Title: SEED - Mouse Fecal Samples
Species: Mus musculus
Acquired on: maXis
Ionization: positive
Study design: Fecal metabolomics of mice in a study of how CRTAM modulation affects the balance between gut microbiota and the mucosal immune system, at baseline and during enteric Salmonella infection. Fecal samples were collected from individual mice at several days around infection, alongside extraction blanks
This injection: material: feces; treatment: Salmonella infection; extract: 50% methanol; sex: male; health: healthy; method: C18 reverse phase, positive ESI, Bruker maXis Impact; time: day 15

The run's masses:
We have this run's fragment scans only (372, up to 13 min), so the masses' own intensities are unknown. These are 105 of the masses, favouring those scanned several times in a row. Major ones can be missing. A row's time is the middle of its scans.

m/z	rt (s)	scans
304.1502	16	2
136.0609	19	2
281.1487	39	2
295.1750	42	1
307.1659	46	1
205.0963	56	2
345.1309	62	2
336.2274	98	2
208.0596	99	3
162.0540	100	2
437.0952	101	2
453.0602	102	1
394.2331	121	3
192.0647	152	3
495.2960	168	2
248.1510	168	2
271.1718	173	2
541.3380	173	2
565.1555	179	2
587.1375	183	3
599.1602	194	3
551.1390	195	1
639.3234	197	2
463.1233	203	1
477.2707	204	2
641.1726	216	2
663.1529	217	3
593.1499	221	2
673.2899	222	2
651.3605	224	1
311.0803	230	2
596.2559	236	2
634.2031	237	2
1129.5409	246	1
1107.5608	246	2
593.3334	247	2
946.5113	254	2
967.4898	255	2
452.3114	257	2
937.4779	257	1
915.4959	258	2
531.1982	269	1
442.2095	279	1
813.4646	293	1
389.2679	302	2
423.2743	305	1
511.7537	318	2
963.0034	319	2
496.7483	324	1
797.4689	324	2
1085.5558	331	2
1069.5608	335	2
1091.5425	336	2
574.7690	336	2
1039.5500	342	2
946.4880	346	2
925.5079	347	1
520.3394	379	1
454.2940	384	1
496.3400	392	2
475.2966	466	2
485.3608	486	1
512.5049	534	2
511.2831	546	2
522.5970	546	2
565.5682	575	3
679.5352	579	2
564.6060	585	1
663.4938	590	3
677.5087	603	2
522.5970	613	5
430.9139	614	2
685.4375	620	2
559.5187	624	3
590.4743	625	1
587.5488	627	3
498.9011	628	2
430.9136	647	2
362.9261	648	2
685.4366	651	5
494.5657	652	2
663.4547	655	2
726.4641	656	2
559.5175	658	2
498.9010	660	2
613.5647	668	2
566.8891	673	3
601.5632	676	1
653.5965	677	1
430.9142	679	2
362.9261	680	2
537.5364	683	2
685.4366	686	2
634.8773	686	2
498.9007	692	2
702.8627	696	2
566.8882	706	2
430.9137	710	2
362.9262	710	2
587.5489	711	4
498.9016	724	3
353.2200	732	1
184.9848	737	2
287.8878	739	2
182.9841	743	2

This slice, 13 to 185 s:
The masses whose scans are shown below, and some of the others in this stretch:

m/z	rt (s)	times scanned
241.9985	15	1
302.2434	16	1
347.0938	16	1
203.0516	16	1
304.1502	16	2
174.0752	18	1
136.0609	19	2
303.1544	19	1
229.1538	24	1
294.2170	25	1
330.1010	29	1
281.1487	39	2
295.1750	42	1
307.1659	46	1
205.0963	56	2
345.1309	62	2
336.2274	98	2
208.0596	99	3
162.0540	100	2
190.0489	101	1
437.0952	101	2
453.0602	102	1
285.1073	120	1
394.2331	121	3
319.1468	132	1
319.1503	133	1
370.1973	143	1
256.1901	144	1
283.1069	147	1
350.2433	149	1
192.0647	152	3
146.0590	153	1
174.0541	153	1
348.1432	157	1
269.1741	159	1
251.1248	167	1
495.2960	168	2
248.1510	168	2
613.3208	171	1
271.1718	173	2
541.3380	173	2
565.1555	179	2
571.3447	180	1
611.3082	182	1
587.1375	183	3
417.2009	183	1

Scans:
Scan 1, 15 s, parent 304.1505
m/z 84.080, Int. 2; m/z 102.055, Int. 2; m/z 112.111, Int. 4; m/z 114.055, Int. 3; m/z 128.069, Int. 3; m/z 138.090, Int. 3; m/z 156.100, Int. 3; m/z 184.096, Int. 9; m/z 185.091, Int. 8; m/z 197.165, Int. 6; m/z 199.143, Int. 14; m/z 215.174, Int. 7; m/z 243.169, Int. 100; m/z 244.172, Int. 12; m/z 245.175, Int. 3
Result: The ion is C12H22N3O6+. This scan alone may not settle the call. Some main peaks are unassigned, so the spectrum may be mixed.

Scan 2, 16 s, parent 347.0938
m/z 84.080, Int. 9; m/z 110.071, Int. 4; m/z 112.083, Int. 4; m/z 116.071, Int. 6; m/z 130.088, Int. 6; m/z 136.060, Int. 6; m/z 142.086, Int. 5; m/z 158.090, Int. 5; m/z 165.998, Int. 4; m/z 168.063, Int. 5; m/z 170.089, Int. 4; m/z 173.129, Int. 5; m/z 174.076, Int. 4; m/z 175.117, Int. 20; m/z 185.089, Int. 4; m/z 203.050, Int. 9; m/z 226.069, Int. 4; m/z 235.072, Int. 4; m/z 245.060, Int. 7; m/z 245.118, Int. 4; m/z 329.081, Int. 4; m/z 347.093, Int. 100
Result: Mass differences fit H2O to 329.081. By mass alone: 116.071 C5H10NO2+, 84.080 C5H10N+.

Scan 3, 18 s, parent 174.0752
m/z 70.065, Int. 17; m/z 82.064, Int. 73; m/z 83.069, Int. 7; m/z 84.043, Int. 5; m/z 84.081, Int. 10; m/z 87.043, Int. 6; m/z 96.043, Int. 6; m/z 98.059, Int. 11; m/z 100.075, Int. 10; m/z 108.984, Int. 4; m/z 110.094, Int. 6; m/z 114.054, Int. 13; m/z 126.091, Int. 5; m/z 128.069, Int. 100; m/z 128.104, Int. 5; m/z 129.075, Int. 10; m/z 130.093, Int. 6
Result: The ion is C7H12NO4+. Estimated probability 1.00.
Peak assignments:
- m/z 70.065 C4H8N+ loss of C3H4O4
- m/z 82.064 C5H8N+ loss of C2H4O4
- m/z 84.043 C4H6NO+ loss of C3H6O3
- m/z 84.081 C5H10N+ loss of C2H2O4
- m/z 87.043 C4H7O2+ loss of C3H5NO2
- m/z 96.043 C5H6NO+ loss of C2H6O3
- m/z 98.059 C5H8NO+ loss of C2H4O3
- m/z 100.075 C5H10NO+ loss of C2H2O3
- m/z 114.054 C5H8NO2+ loss of C2H4O2
- m/z 128.069 C6H10NO2+ loss of CH2O2

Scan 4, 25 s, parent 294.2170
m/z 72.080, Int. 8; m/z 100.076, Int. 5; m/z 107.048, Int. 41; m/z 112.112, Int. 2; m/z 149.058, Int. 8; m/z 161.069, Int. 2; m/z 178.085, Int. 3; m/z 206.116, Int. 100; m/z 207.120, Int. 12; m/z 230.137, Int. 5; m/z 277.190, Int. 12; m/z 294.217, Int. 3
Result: Ion formula probably C16H28N3O2+. Estimated probability 0.64.
Peak assignments:
- m/z 72.080 C4H10N+
- m/z 100.076 C5H10NO+ loss of C11H18N2O
- m/z 107.048 C7H7O+ loss of C9H21N3O
- m/z 149.058 C9H9O2+ loss of C7H19N3
- m/z 206.116 C12H16NO2+ loss of C4H12N2
- m/z 277.190 C16H25N2O2+ loss of NH3
- m/z 294.217 C16H28N3O2+ (precursor)

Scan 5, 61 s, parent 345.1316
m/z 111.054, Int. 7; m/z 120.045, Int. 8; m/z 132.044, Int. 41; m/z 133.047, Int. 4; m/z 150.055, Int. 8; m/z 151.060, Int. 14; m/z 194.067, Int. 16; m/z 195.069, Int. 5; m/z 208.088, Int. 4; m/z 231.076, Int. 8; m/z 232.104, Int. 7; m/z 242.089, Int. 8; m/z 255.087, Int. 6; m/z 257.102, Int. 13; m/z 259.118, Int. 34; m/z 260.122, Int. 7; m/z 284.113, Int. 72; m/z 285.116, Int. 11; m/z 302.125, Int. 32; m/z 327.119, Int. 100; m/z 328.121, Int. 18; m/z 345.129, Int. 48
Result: Mass differences fit H2O to 327.119, HNCO to 302.125.

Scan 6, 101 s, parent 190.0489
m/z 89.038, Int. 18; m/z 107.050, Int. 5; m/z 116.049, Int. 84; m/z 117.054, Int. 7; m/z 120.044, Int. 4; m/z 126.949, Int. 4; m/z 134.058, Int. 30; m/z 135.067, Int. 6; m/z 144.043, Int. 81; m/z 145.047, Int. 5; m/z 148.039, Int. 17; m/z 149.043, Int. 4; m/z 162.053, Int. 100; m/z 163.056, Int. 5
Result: The ion is C10H8NO3+. Estimated probability 1.00.
Peak assignments:
- m/z 89.038 C7H5+ loss of C3H3NO3
- m/z 107.050 C7H7O+ loss of C3HNO2
- m/z 116.049 C8H6N+ loss of C2H2O3
- m/z 134.058 C8H8NO+ loss of C2O2
- m/z 144.043 C9H6NO+ loss of CH2O2
- m/z 148.039 C8H6NO2+ loss of C2H2O
- m/z 162.053 C9H8NO2+ loss of CO

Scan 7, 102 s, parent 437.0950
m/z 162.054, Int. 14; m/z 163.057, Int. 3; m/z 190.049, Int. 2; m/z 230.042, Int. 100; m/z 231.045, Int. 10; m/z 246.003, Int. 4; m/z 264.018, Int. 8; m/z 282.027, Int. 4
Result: Ion formula probably C20H18N2NaO8+. Estimated probability 0.87.
Peak assignments:
- m/z 162.054 C9H8NO2+

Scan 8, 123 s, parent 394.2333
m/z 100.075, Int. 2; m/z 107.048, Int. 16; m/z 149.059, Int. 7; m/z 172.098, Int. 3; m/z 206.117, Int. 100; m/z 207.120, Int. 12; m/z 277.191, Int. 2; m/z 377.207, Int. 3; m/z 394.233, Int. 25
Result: Likely formula C20H31N3O5 ([M+H]+, ion C20H32N3O5+). Estimated probability 0.96.
Peak assignments:
- m/z 107.048 C7H7O+
- m/z 149.059 C9H9O2+
- m/z 206.117 C12H16NO2+ loss of C8H16N2O3
- m/z 394.233 C20H32N3O5+ (precursor)
Ranked candidates for C20H31N3O5 [M+H]+:
- O=C(O)CCC(=O)NCCCCNCCCNC(=O)CCc1ccc(O)cc1 (in silico), p=0.23
- other, p=0.77

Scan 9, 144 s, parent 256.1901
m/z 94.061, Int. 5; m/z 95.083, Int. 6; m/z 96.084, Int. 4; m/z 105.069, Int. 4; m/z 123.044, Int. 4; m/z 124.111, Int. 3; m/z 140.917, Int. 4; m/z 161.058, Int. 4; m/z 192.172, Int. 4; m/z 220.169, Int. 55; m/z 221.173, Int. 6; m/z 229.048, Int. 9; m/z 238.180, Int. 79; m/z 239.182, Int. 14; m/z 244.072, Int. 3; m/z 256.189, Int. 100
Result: Likely formula C14H25NO3 ([M+H]+, ion C14H26NO3+). Estimated probability 0.90.
Peak assignments:
- m/z 105.069 C8H9+
- m/z 123.044 C7H7O2+
- m/z 124.111 C8H14N+ loss of C6H12O3
- m/z 192.172 C13H22N+ loss of CH2O2 + H2O
- m/z 220.169 C14H22NO+ loss of 2 H2O
- m/z 238.180 C14H24NO2+ loss of H2O
- m/z 256.189 C14H26NO3+ (precursor)

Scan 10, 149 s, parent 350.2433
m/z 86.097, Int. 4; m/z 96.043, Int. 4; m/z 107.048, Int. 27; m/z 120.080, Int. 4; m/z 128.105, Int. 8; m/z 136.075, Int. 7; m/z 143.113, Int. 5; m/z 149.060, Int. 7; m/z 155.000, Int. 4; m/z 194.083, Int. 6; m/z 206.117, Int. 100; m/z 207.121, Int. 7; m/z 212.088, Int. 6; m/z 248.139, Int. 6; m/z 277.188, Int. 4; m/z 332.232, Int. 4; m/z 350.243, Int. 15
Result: Likely formula C19H31N3O3 ([M+H]+, ion C19H32N3O3+). Estimated probability 0.73.
Peak assignments:
- m/z 107.048 C7H7O+
- m/z 128.105 C7H14NO+
- m/z 136.075 C8H10NO+
- m/z 206.117 C12H16NO2+ loss of C7H16N2O
- m/z 248.139 C13H18N3O2+ loss of C6H14O
- m/z 350.243 C19H32N3O3+ (precursor)
Ranked candidates for C19H31N3O3 [M+H]+:
- CCC(=O)NCCCCNCCCNC(=O)CCc1ccc(O)cc1 (in silico), p=0.17
- other, p=0.83

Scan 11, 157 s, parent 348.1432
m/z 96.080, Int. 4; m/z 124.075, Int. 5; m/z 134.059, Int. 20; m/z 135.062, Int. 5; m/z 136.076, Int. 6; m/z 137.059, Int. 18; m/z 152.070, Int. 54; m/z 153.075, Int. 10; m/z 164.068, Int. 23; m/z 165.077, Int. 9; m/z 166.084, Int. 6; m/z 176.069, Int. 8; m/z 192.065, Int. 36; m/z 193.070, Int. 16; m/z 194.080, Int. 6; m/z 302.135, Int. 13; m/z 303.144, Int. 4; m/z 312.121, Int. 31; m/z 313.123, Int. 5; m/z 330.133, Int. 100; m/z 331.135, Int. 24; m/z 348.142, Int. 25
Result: Likely formula C18H21NO6 ([M+H]+, ion C18H22NO6+). Estimated probability 0.93.
Peak assignments:
- m/z 96.080 C6H10N+
- m/z 124.075 C7H10NO+
- m/z 134.059 C8H8NO+
- m/z 136.076 C8H10NO+
- m/z 137.059 C8H9O2+
- m/z 152.070 C8H10NO2+ loss of C10H12O4
- m/z 164.068 C9H10NO2+ loss of C9H12O4
- m/z 176.069 C10H10NO2+ loss of C8H12O4
- m/z 192.065 C10H10NO3+ loss of C8H12O3
- m/z 194.080 C10H12NO3+ loss of C8H10O3
- m/z 302.135 C17H20NO4+ loss of CH2O2
- m/z 312.121 C18H18NO4+ loss of 2 H2O
- m/z 330.133 C18H20NO5+ loss of H2O
- m/z 348.142 C18H22NO6+ (precursor)

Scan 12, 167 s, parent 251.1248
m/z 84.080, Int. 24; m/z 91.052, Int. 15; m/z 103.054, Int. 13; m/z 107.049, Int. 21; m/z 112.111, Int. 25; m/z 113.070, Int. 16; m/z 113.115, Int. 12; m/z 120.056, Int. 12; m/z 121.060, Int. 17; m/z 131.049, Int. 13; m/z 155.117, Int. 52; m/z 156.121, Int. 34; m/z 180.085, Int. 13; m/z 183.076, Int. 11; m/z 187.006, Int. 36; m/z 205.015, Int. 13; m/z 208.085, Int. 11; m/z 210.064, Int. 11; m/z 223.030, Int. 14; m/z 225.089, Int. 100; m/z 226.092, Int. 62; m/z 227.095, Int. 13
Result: By mass alone: 112.111 C7H14N+, 84.080 C5H10N+.

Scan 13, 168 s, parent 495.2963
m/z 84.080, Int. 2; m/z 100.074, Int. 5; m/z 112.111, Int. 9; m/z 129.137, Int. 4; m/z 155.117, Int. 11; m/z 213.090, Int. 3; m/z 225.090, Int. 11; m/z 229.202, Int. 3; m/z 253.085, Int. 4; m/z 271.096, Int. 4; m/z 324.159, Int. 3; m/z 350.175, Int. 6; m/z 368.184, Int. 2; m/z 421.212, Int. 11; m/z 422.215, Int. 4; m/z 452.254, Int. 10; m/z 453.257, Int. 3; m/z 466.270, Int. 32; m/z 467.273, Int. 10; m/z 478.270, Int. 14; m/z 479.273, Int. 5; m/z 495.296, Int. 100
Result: Likely formula C28H38N4O4 ([M+H]+, ion C28H39N4O4+). Estimated probability 0.76.
Peak assignments:
- m/z 84.080 C5H10N+
- m/z 100.074 C5H10NO+
- m/z 112.111 C7H14N+
- m/z 129.137 C7H17N2+
- m/z 155.117 C8H15N2O+
- m/z 213.090 C14H13O2+
- m/z 225.090 C15H13O2+
- m/z 253.085 C16H13O3+
- m/z 324.159 C20H22NO3+ loss of C8H17N3O
- m/z 350.175 C22H24NO3+ loss of C6H15N3O
- m/z 368.184 C22H26NO4+ loss of C6H13N3
- m/z 421.212 C25H29N2O4+ loss of C3H10N2
- m/z 452.254 C26H34N3O4+ loss of C2H5N
- m/z 466.270 C27H36N3O4+ loss of CH3N
- m/z 478.270 C28H36N3O4+ loss of NH3
- m/z 495.296 C28H39N4O4+ (precursor)
Ranked candidates for C28H38N4O4 [M+H]+:
- O=C1CC2NCCCNCCCCN(CCCN1)C(=O)CCc1ccc(O)c(c1)Oc1ccc2cc1 (in silico), p=0.17
- other, p=0.83

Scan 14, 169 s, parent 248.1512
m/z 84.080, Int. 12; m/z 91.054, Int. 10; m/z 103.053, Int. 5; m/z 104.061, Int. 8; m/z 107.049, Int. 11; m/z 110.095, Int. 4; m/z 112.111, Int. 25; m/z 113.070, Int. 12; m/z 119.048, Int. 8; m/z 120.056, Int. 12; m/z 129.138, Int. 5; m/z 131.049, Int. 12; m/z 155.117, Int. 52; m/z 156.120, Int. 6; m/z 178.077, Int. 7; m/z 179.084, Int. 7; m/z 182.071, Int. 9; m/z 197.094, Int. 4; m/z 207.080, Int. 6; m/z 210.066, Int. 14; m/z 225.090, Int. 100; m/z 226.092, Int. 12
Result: By mass alone: 129.138 C7H17N2+, 113.070 C5H9N2O+, 112.111 C7H14N+, 84.080 C5H10N+.

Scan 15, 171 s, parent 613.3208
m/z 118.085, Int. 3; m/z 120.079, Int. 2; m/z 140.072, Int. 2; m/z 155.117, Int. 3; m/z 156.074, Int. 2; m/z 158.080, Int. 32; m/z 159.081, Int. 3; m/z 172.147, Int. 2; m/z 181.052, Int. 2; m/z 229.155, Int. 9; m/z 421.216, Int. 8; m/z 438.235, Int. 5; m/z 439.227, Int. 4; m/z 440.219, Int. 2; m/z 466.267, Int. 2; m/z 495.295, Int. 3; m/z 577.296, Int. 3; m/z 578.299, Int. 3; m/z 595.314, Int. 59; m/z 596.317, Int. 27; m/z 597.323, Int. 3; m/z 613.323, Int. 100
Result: C38H43F2N2O3+ fits the precursor's mass; [M+H]+ of C38H42F2N2O3. Structure not assigned.
Peak assignments:
- m/z 118.085 C5H12NO2+
- m/z 155.117 C8H15N2O+
- m/z 158.080 C7H12NO3+
- m/z 229.155 C11H21N2O3+
- m/z 577.296 C38H39F2N2O+ loss of 2 H2O
- m/z 578.299 C38H41FNO3+ loss of H2FN
- m/z 595.314 C38H41F2N2O2+ loss of H2O
- m/z 613.323 C38H43F2N2O3+ (precursor)

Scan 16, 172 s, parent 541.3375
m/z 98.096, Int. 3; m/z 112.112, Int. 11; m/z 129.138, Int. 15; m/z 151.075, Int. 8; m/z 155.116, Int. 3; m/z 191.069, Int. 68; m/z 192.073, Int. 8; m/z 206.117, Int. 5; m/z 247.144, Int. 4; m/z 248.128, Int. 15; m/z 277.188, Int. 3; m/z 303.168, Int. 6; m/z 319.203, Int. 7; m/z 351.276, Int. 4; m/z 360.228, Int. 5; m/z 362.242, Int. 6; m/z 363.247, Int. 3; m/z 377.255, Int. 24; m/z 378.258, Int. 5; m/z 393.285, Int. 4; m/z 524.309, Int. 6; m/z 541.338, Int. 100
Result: Likely formula C30H44N4O5 ([M+H]+, ion C30H45N4O5+). Estimated probability 0.87.
Peak assignments:
- m/z 98.096 C6H12N+
- m/z 112.112 C7H14N+
- m/z 129.138 C7H17N2+
- m/z 151.075 C9H11O2+
- m/z 155.116 C8H15N2O+
- m/z 191.069 C11H11O3+
- m/z 206.117 C12H16NO2+
- m/z 247.144 C14H19N2O2+
- m/z 277.188 C16H25N2O2+
- m/z 303.168 C17H23N2O3+
- m/z 319.203 C23H27O+
- m/z 362.242 C20H32N3O3+ loss of C10H13NO2
- m/z 524.309 C30H42N3O5+ loss of NH3
- m/z 541.338 C30H45N4O5+ (precursor)

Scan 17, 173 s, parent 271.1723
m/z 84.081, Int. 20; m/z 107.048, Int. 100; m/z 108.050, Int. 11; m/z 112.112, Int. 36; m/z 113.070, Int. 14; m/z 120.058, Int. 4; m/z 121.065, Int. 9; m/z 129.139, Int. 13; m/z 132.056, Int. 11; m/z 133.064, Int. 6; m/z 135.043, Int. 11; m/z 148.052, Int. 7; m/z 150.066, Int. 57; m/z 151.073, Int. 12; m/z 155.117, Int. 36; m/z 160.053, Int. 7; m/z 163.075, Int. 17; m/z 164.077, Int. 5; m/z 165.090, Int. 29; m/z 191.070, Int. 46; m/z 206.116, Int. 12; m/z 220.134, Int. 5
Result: By mass alone: 112.112 C7H14N+, 84.081 C5H10N+.

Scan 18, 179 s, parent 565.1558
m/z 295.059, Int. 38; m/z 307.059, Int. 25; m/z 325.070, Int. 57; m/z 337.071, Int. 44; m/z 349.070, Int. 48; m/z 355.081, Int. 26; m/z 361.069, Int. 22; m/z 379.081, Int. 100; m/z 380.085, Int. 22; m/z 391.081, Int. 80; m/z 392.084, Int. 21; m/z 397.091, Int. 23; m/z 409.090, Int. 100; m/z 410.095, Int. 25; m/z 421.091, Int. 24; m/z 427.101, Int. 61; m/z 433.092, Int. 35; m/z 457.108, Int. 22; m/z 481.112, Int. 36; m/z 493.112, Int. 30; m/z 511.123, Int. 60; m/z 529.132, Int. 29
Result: The ion is C26H29O14+. Estimated probability 1.00.
Peak assignments:
- m/z 295.059 C17H11O5+
- m/z 307.059 C18H11O5+
- m/z 325.070 C18H13O6+
- m/z 337.071 C19H13O6+
- m/z 355.081 C19H15O7+
- m/z 397.091 C21H17O8+ loss of C5H12O6
- m/z 421.091 C23H17O8+
- m/z 427.101 C22H19O9+ loss of C4H10O5
- m/z 457.108 C23H21O10+ loss of C3H8O4
- m/z 481.112 C25H21O10+
- m/z 493.112 C26H21O10+
- m/z 511.123 C26H23O11+ loss of 3 H2O
- m/z 529.132 C26H25O12+ loss of 2 H2O

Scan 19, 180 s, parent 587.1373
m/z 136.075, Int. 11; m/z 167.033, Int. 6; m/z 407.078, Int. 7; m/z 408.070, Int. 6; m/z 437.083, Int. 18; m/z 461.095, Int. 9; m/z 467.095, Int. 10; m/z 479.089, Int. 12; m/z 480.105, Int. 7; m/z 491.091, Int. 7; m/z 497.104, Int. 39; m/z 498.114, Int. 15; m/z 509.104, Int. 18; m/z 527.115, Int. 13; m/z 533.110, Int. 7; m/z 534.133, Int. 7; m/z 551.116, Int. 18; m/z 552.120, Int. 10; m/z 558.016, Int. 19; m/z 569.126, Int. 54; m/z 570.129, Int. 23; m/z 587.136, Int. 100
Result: [M+Na]+ of C26H28O14; probably Schaftoside, O=c1cc(-c2ccc(O)cc2)oc2c(C3OCC(O)C(O)C3O)c(O)c(C3OC(CO)C(O)C(O)C3O)c(O)c12 or a near isomer. Estimated probability 0.71.
Peak assignments:
- m/z 167.033 C8H7O4+
- m/z 479.089 C23H20NaO10+ loss of C3H8O4
- m/z 569.126 C26H26NaO13+ loss of H2O
- m/z 587.136 C26H28NaO14+ (precursor)
Ranked candidates for C26H28O14 [M+Na]+:
- Schaftoside, O=c1cc(-c2ccc(O)cc2)oc2c(C3OCC(O)C(O)C3O)c(O)c(C3OC(CO)C(O)C(O)C3O)c(O)c12, p=0.36
- Isoschaftoside, O=c1cc(-c2ccc(O)cc2)oc2c(C3OC(CO)C(O)C(O)C3O)c(O)c(C3OCC(O)C(O)C3O)c(O)c12, p=0.15
- Apigenin 6-C-glucoside 8-C-arabinoside, O=c1cc(-c2ccc(O)cc2)oc2c(C3OC(CO)C(O)C3O)c(O)c(C3OC(CO)C(O)C(O)C3O)c(O)c12, p=0.11
- COc1ccc(-c2cc(=O)c3c(O)c(C4OCC(O)C(O)C4O)c(O)c(C4OCC(O)C(O)C4O)c3o2)cc1O, p=0.05
- O=c1cc(-c2ccc(O)cc2)oc2c(C3OC(CO)C(O)C(O)C3O)c(O)c(C3OC(CO)C(O)C3O)c(O)c12, p=0.03
- other, p=0.30

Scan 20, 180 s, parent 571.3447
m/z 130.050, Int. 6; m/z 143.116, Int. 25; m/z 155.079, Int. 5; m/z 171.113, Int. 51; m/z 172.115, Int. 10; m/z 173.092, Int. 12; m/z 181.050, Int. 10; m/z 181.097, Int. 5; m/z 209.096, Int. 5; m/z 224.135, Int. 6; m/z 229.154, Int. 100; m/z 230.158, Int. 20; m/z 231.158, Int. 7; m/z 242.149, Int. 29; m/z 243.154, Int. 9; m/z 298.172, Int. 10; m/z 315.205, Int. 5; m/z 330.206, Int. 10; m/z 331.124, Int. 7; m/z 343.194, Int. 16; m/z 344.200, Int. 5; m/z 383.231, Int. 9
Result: Likely formula C26H46N6O8 ([M+H]+, ion C26H47N6O8+). Estimated probability 0.93.
Peak assignments:
- m/z 130.050 C5H8NO3+
- m/z 143.116 C7H15N2O+
- m/z 171.113 C8H15N2O2+
- m/z 173.092 C7H13N2O3+
- m/z 224.135 C6H18N5O4+
- m/z 229.154 C11H21N2O3+
- m/z 242.149 C11H20N3O3+
- m/z 315.205 C19H27N2O2+
- m/z 330.206 C20H28NO3+
- m/z 331.124 C12H19N4O7+
- m/z 344.200 C12H30N3O8+
- m/z 383.231 C23H31N2O3+
Ranked candidates for C26H46N6O8 [M+H]+:
- CCC(C)C(NC(=O)C1CCCN1C(=O)C(NC(=O)C(C)NC(=O)C(NC(=O)C(C)N)C(C)C)C(C)O)C(=O)O (in silico), p=0.14
- other, p=0.86

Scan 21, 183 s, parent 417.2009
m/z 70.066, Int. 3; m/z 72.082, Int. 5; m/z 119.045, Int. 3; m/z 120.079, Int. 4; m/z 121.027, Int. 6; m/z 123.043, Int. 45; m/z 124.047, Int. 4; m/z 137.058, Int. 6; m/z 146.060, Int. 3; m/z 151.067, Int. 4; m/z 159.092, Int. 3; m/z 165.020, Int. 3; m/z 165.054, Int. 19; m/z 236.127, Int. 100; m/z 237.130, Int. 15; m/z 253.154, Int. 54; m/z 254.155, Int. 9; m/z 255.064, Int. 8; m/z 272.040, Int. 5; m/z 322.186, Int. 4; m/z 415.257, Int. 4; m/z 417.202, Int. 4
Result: Likely formula C22H28N2O6 ([M+H]+, ion C22H29N2O6+). Estimated probability 0.95.
Peak assignments:
- m/z 72.082 C4H10N+
- m/z 120.079 C8H10N+
- m/z 121.027 C7H5O2+
- m/z 123.043 C7H7O2+
- m/z 137.058 C8H9O2+
- m/z 165.054 C9H9O3+
- m/z 236.127 C13H18NO3+ loss of C9H11NO3
- m/z 253.154 C13H21N2O3+ loss of C9H8O3
- m/z 255.064 C15H11O4+ loss of C7H18N2O2
- m/z 417.202 C22H29N2O6+ (precursor)
Ranked candidates for C22H28N2O6 [M+H]+:
- O=C(CCc1ccc(O)c(O)c1)NCCCCNC(=O)CCc1ccc(O)c(O)c1 (in silico), p=0.21
- O=C(CCc1ccc(O)cc1O)NCCCCNC(=O)CCc1ccc(O)cc1O, p=0.04
- other, p=0.75

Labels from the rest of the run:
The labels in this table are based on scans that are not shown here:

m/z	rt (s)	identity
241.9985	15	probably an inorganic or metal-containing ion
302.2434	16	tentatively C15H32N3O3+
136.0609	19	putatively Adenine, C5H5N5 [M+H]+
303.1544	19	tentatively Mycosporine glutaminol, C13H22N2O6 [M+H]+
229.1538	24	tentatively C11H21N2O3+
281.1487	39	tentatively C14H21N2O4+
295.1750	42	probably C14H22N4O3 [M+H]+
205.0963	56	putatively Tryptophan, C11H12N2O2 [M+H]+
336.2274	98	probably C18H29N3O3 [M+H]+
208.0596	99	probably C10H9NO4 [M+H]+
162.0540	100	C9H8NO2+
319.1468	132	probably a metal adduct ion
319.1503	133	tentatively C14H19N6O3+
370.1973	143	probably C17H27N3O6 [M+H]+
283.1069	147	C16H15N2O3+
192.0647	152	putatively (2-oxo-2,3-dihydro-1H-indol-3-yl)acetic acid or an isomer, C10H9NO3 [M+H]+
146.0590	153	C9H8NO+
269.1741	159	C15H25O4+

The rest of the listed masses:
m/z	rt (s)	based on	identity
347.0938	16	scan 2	no label
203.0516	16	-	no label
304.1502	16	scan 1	probably C12H22N3O6+ (the spectrum may be mixed)
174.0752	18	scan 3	C7H12NO4+
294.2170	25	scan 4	tentatively C16H28N3O2+
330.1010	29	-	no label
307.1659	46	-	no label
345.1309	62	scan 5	no label
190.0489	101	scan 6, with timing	probably [M+H-H2O]+ of the molecule that gives 208.0596 (C10H9NO4)
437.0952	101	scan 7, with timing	probably [2M+Na]+ of the molecule that gives 208.0596 (C10H9NO4)
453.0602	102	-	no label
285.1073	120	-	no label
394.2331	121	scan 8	probably C20H31N3O5 [M+H]+
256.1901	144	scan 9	probably C14H25NO3 [M+H]+
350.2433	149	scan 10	probably C19H31N3O3 [M+H]+
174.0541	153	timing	probably [M+H-H2O]+ of the molecule that gives 192.0647 (putatively (2-oxo-2,3-dihydro-1H-indol-3-yl)acetic acid or an isomer)
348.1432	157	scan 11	probably C18H21NO6 [M+H]+
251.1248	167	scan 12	no label
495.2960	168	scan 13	probably C28H38N4O4 [M+H]+
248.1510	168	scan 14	no label
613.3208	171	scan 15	probably C38H42F2N2O3 [M+H]+
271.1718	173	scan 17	no label
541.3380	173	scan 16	probably C30H44N4O5 [M+H]+
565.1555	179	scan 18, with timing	probably [M+H]+ of the molecule that gives 587.1375 (likely Schaftoside or an isomer)
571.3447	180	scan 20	probably C26H46N6O8 [M+H]+
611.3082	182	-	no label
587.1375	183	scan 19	likely Schaftoside or an isomer, C26H28O14 [M+Na]+
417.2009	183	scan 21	probably C22H28N2O6 [M+H]+

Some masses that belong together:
- At 99 s, 3 masses probably come from one molecule, C10H9NO4: 208.0596 [M+H]+, 190.0489 [M+H-H2O]+ and 437.0952 [2M+Na]+.
- At 152 s, 2 masses probably come from one molecule, putatively (2-oxo-2,3-dihydro-1H-indol-3-yl)acetic acid or an isomer (C10H9NO3): 192.0647 [M+H]+ and 174.0541 [M+H-H2O]+.
- At 183 s, 2 masses probably come from one molecule, likely Schaftoside or an isomer (C26H28O14): 587.1375 [M+Na]+ and 565.1555 [M+H]+.